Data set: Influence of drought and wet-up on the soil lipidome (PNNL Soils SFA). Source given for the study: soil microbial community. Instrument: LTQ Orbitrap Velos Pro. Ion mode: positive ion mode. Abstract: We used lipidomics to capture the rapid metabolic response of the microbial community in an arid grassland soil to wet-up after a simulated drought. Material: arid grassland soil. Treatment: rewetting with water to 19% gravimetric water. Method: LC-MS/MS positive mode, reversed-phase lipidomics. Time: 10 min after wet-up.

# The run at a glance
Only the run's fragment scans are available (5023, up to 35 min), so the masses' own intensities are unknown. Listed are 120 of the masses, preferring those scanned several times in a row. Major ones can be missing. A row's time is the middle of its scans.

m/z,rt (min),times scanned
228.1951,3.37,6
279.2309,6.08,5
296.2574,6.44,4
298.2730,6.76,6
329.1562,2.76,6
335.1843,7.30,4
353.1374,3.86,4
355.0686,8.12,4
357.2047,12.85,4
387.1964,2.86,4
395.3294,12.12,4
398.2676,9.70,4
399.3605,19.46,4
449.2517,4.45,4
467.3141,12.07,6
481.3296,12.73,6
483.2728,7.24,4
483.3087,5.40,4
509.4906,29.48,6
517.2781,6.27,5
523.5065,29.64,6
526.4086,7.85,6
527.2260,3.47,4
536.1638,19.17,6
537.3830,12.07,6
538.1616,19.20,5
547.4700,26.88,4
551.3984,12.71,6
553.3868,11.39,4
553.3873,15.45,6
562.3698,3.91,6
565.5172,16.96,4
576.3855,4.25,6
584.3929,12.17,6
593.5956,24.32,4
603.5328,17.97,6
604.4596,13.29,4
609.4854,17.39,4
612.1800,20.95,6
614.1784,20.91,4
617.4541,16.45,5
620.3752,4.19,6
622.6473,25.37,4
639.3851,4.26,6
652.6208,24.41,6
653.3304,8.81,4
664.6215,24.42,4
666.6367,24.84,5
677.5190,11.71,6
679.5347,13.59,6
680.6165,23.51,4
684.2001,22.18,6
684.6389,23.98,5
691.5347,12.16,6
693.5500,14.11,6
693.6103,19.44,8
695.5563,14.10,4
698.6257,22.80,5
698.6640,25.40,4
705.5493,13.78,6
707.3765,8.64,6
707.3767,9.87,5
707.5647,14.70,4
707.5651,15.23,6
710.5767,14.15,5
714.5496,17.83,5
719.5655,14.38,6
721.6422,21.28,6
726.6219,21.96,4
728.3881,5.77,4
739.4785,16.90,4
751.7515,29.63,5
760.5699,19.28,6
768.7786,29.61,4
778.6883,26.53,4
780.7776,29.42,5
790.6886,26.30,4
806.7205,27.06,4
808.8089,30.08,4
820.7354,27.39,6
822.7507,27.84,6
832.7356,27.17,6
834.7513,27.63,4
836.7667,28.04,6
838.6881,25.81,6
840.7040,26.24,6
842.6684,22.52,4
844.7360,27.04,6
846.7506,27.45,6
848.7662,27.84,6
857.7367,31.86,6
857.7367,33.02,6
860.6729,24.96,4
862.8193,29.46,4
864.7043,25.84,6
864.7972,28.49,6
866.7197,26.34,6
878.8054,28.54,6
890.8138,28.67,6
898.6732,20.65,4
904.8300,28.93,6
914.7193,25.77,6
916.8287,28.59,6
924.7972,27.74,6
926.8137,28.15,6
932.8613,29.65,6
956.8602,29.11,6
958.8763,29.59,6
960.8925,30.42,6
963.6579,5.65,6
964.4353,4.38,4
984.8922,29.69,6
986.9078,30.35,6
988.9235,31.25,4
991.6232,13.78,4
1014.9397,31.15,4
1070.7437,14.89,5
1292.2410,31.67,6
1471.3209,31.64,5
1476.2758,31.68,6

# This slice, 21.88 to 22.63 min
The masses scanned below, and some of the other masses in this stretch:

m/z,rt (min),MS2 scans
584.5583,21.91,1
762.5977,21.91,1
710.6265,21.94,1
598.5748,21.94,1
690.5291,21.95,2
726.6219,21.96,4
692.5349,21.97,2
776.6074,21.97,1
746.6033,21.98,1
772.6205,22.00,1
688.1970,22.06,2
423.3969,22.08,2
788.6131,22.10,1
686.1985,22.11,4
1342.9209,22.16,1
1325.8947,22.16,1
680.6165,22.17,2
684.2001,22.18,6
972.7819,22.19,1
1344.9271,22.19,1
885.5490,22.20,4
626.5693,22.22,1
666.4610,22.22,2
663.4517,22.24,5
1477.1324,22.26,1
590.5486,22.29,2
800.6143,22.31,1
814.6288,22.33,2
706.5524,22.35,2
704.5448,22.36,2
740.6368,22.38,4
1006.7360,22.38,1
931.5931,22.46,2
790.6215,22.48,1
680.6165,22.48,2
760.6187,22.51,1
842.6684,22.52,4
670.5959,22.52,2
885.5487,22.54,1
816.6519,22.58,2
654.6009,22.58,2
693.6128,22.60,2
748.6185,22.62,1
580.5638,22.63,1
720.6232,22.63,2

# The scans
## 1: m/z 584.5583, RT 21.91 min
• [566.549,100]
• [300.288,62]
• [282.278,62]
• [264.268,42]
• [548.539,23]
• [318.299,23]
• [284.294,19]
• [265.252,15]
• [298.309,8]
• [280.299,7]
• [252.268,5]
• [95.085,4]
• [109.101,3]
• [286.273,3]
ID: Lipid Cer 36:0;O3 (C36H73NO4, [M+H]+), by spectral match.
Peaks: m/z 95.085 C7H11+; m/z 252.268 C17H34N+; m/z 264.268 C18H34N+; m/z 265.252 C18H33O+; m/z 282.278 C18H36NO+; m/z 284.294 C18H38NO+; m/z 300.288 C18H38NO2+; m/z 318.299 C18H40NO3+; m/z 548.539 C36H70NO2+ loss of 2 H2O; m/z 566.549 C36H72NO3+ loss of H2O

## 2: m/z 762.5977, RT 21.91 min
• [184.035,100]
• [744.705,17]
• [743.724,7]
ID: Tentative composition C42H85NO8P+. This scan alone may not settle the call.
Peaks: m/z 184.035 C8H8O5+•

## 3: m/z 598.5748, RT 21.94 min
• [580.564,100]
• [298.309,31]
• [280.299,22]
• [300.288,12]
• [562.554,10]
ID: Tentatively the lipid Cer 37:0;O3 (C37H75NO4, [M+H]+).
Peaks: m/z 280.299 C19H38N+; m/z 298.309 C19H40NO+; m/z 300.288 C18H38NO2+; m/z 562.554 C37H72NO2+ loss of 2 H2O; m/z 580.564 C37H74NO3+ loss of H2O

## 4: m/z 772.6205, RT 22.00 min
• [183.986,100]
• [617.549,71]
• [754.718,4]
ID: Tentative composition C44H87NO7P+. This scan alone may not settle the call.

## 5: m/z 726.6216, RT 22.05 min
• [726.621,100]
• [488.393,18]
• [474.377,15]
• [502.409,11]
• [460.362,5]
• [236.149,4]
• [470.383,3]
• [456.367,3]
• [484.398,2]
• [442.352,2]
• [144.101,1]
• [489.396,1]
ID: Level 3: DGTS 33:0 | C43H83NO7 | [M+H]+.
Peaks: m/z 144.101 C7H14NO2+; m/z 236.149 C10H22NO5+; m/z 442.352 C25H48NO5+; m/z 456.367 C26H50NO5+; m/z 460.362 C25H50NO6+; m/z 470.383 C27H52NO5+; m/z 474.377 C26H52NO6+; m/z 484.398 C28H54NO5+; m/z 488.393 C27H54NO6+; m/z 502.409 C28H56NO6+; m/z 726.621 C43H84NO7+ (precursor)

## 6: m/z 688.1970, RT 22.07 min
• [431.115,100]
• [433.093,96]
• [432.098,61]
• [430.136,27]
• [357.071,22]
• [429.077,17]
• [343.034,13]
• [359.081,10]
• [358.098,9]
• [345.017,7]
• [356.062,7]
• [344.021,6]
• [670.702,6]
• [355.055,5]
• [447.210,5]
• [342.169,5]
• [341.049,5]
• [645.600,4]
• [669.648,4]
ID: Formula candidates: C29H39NO16P+, score 0.18.

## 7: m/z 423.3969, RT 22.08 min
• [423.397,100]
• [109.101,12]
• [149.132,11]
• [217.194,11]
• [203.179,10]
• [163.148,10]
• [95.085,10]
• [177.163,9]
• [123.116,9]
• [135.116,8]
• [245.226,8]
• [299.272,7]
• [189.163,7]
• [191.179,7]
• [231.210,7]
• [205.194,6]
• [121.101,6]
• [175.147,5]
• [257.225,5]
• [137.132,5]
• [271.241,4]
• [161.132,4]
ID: Tentative composition C31H51+.
Peaks: m/z 95.085 C7H11+; m/z 109.101 C8H13+; m/z 121.101 C9H13+; m/z 123.116 C9H15+; m/z 135.116 C10H15+; m/z 137.132 C10H17+; m/z 149.132 C11H17+; m/z 161.132 C12H17+; m/z 163.148 C12H19+; m/z 175.147 C13H19+; m/z 177.163 C13H21+; m/z 189.163 C14H21+; m/z 191.179 C14H23+; m/z 203.179 C15H23+; m/z 205.194 C15H25+; m/z 217.194 C16H25+; m/z 231.210 C17H27+ loss of C14H24; m/z 245.226 C18H29+ loss of C13H22; m/z 257.225 C19H29+ loss of C12H22; m/z 271.241 C20H31+ loss of C11H20; m/z 299.272 C22H35+ loss of C9H16; m/z 423.397 C31H51+ (precursor)

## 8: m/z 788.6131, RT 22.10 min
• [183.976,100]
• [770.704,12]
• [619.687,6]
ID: Tentative composition C44H87NO8P+. Likely class: Glycerophospholipids.

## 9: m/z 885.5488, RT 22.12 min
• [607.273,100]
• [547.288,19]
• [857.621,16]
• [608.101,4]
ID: Tentative composition C55H73N4O6+. This scan alone may not settle the call.

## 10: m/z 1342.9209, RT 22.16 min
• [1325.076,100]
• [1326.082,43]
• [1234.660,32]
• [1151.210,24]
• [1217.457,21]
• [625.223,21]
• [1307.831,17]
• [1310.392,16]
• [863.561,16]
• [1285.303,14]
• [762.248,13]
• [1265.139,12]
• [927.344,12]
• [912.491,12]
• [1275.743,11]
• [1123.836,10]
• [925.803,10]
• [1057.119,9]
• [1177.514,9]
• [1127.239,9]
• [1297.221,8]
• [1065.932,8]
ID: The ion is C84H130NO8P2+. This ion alone may not settle the call. Some main peaks are unassigned, so the spectrum may be mixed.

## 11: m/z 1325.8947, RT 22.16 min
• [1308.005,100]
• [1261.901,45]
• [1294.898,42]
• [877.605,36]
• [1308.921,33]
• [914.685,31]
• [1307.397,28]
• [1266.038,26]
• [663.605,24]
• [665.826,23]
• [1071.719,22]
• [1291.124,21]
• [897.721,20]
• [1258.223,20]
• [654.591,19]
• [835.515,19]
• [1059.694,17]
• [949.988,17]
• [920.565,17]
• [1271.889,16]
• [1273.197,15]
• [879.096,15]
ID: Tentative composition C84H127O8P2+. This ion alone may not settle the call.

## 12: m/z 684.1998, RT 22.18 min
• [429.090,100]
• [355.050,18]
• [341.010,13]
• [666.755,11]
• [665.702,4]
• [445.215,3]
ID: Reads as siloxane background ion. This scan alone may not settle the call.

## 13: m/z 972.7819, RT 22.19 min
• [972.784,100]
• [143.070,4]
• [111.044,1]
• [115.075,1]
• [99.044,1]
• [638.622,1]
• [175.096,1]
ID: By mass alone: 143.070 C7H11O3+, 115.075 C6H11O2+, 111.044 C6H7O2+, 99.044 C5H7O2+.

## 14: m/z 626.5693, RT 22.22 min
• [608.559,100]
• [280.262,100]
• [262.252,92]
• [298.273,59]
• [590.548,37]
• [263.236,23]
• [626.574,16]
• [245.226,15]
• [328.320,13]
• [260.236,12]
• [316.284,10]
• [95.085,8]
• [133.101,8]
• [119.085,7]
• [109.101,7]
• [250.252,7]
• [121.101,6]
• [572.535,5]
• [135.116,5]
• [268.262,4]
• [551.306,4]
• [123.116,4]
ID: Ion C38H76NO5+, likely [M+H]+ of C38H75NO5; structure open. Likely class: Sphingolipids.
Peaks: m/z 95.085 C7H11+; m/z 109.101 C8H13+; m/z 119.085 C9H11+; m/z 121.101 C9H13+; m/z 123.116 C9H15+; m/z 133.101 C10H13+; m/z 135.116 C10H15+; m/z 245.226 C18H29+; m/z 250.252 C17H32N+; m/z 260.236 C18H30N+; m/z 262.252 C18H32N+; m/z 263.236 C18H31O+; m/z 268.262 C17H34NO+; m/z 280.262 C18H34NO+; m/z 298.273 C18H36NO2+; m/z 316.284 C18H38NO3+; m/z 328.320 C20H42NO2+; m/z 590.548 C38H72NO3+ loss of 2 H2O; m/z 608.559 C38H74NO4+ loss of H2O; m/z 626.574 C38H76NO5+ (precursor)

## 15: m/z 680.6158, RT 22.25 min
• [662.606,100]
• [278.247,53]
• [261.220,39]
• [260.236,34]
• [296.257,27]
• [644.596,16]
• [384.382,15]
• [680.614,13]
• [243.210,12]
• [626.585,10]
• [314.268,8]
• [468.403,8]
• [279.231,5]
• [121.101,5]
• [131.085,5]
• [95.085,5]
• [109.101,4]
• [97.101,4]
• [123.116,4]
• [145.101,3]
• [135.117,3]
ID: Ion C42H82NO5+, likely [M+H]+ of C42H81NO5; structure open.
Peaks: m/z 95.085 C7H11+; m/z 109.101 C8H13+; m/z 121.101 C9H13+; m/z 131.085 C10H11+; m/z 243.210 C18H27+; m/z 260.236 C18H30N+; m/z 261.220 C18H29O+; m/z 278.247 C18H32NO+; m/z 279.231 C18H31O2+; m/z 296.257 C18H34NO2+; m/z 314.268 C18H36NO3+; m/z 384.382 C24H50NO2+; m/z 468.403 C28H54NO4+; m/z 626.585 C42H76NO2+ loss of 3 H2O; m/z 644.596 C42H78NO3+ loss of 2 H2O; m/z 662.606 C42H80NO4+ loss of H2O; m/z 680.614 C42H82NO5+ (precursor)

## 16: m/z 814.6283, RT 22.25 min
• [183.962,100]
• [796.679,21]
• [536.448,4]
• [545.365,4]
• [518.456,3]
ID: Tentative composition C46H89NO8P+. This scan alone may not settle the call.

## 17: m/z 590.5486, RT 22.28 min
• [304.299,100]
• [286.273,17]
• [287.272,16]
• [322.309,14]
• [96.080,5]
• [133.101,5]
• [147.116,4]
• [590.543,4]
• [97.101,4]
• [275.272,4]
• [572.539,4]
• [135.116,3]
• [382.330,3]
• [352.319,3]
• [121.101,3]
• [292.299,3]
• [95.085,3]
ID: Likely the lipid Cer 38:3;O2 (C38H71NO3, [M+H]+).
Peaks: m/z 96.080 C6H10N+; m/z 97.101 C7H13+; m/z 133.101 C10H13+; m/z 147.116 C11H15+; m/z 286.273 C17H36NO2+; m/z 287.272 C21H35+; m/z 304.299 C21H38N+; m/z 322.309 C21H40NO+; m/z 590.543 C38H72NO3+ (precursor)

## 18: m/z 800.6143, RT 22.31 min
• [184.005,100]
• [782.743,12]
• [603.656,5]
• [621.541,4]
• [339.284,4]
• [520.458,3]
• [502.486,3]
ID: Tentative composition C45H87NO8P+. This scan alone may not settle the call.

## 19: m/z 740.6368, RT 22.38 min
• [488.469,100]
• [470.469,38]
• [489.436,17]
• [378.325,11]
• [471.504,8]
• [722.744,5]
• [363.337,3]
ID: The ion is C44H86NO7+. This scan alone may not settle the call.

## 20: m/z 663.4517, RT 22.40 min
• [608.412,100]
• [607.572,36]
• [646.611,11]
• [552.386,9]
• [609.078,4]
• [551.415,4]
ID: [M+H]+ of C42H63O4P; best candidate, uncertain: Tris(2,4-di-tert-butylphenyl)phosphate, CC(C)(C)c1ccc(OP(=O)(Oc2ccc(C(C)(C)C)cc2C(C)(C)C)Oc2ccc(C(C)(C)C)cc2C(C)(C)C)c(C(C)(C)C)c1. This scan alone may not settle the call.
Chance of each structure for C42H63O4P [M+H]+: 0.55 Tris(2,4-di-tert-butylphenyl)phosphate, CC(C)(C)c1ccc(OP(=O)(Oc2ccc(C(C)(C)C)cc2C(C)(C)C)Oc2ccc(C(C)(C)C)cc2C(C)(C)C)c(C(C)(C)C)c1; 0.45 other

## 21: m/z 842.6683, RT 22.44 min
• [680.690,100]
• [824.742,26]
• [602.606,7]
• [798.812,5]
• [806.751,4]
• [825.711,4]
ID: Ion C48H92NO10+, likely [M+H]+ of C48H91NO10; structure open. This scan alone may not settle the call.
Peaks: m/z 680.690 C44H90NO3+ loss of C4H2O7

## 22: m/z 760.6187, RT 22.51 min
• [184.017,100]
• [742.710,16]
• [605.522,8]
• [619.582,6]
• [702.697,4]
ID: Tentative composition C43H87NO7P+. This scan alone may not settle the call.

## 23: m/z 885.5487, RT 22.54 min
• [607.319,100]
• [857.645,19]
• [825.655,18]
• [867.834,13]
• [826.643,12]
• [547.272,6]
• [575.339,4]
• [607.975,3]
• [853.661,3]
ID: Tentatively Pheophytin-b, C=Cc1c(C)c2cc3nc(c4c5[nH]c(cc6nc(cc1[nH]2)C(C=O)=C6CC)c(C)c5C(=O)C4C(=O)OC)C(CCC(=O)OCC=C(C)CCCC(C)CCCC(C)CCCC(C)C)C3C or a related isomer (C55H72N4O6, [M+H]+). This scan alone may not settle the call.
Peaks: m/z 575.339 C42H43N2+; m/z 607.319 C43H43O3+

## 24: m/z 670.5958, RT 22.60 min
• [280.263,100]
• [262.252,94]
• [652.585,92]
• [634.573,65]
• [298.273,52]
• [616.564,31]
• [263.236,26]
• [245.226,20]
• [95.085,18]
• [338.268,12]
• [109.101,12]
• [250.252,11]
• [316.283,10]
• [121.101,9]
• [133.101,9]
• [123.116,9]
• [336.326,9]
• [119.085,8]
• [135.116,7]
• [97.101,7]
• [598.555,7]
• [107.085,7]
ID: Tentatively the lipid Cer 40:1;O5 (C40H79NO6, [M+H]+).
Peaks: m/z 95.085 C7H11+; m/z 97.101 C7H13+; m/z 107.085 C8H11+; m/z 109.101 C8H13+; m/z 119.085 C9H11+; m/z 121.101 C9H13+; m/z 123.116 C9H15+; m/z 133.101 C10H13+; m/z 135.116 C10H15+; m/z 245.226 C18H29+; m/z 250.252 C17H32N+; m/z 262.252 C18H32N+; m/z 263.236 C18H31O+; m/z 280.263 C18H34NO+; m/z 298.273 C18H36NO2+; m/z 316.283 C18H38NO3+; m/z 336.326 C22H42NO+; m/z 338.268 C20H36NO3+; m/z 598.555 C40H72NO2+; m/z 616.564 C40H74NO3+ loss of 3 H2O; m/z 634.573 C40H76NO4+ loss of 2 H2O; m/z 652.585 C40H78NO5+ loss of H2O

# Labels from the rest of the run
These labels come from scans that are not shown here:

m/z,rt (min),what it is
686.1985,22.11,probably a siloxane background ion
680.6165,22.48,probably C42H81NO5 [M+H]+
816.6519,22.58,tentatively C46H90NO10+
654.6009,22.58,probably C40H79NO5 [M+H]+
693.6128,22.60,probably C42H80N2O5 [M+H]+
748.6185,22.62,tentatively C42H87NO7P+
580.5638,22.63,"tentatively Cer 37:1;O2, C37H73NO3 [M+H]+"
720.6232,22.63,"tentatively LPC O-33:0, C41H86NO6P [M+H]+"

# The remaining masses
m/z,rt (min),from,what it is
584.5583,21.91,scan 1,"putatively Cer 36:0;O3, C36H73NO4 [M+H]+"
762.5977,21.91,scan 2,tentatively C42H85NO8P+
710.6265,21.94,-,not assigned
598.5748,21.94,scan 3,"tentatively Cer 37:0;O3, C37H75NO4 [M+H]+"
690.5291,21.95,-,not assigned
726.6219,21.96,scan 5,"DGTS 33:0, C43H83NO7 [M+H]+"
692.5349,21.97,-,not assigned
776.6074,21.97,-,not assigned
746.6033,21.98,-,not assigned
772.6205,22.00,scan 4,tentatively C44H87NO7P+
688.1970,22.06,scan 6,not assigned
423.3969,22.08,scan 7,tentatively C31H51+
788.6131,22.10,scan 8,tentatively C44H87NO8P+
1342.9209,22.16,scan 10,probably C84H130NO8P2+ (the spectrum may be mixed)
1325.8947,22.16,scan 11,tentatively C84H127O8P2+
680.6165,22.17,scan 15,probably C42H81NO5 [M+H]+
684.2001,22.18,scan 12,probably a siloxane background ion
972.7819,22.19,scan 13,not assigned
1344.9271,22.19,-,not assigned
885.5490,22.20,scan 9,tentatively C55H73N4O6+
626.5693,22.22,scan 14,probably C38H75NO5 [M+H]+
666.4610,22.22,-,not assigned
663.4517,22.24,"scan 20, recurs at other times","tentatively Tris(2,4-di-tert-butylphenyl)phosphate, C42H63O4P [M+H]+, usually a lab contaminant (perhaps background, or a peak's tail)"
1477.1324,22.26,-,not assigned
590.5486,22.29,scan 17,"likely Cer 38:3;O2, C38H71NO3 [M+H]+"
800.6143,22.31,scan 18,tentatively C45H87NO8P+
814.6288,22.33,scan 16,tentatively C46H89NO8P+
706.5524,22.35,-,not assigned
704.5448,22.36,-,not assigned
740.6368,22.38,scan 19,probably C44H86NO7+
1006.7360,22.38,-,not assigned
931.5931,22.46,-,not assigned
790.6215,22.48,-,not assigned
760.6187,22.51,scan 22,tentatively C43H87NO7P+
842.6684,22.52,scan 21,probably C48H91NO10 [M+H]+
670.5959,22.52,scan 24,"tentatively Cer 40:1;O5, C40H79NO6 [M+H]+"
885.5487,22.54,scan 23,"tentatively Pheophytin-b or an isomer, C55H72N4O6 [M+H]+"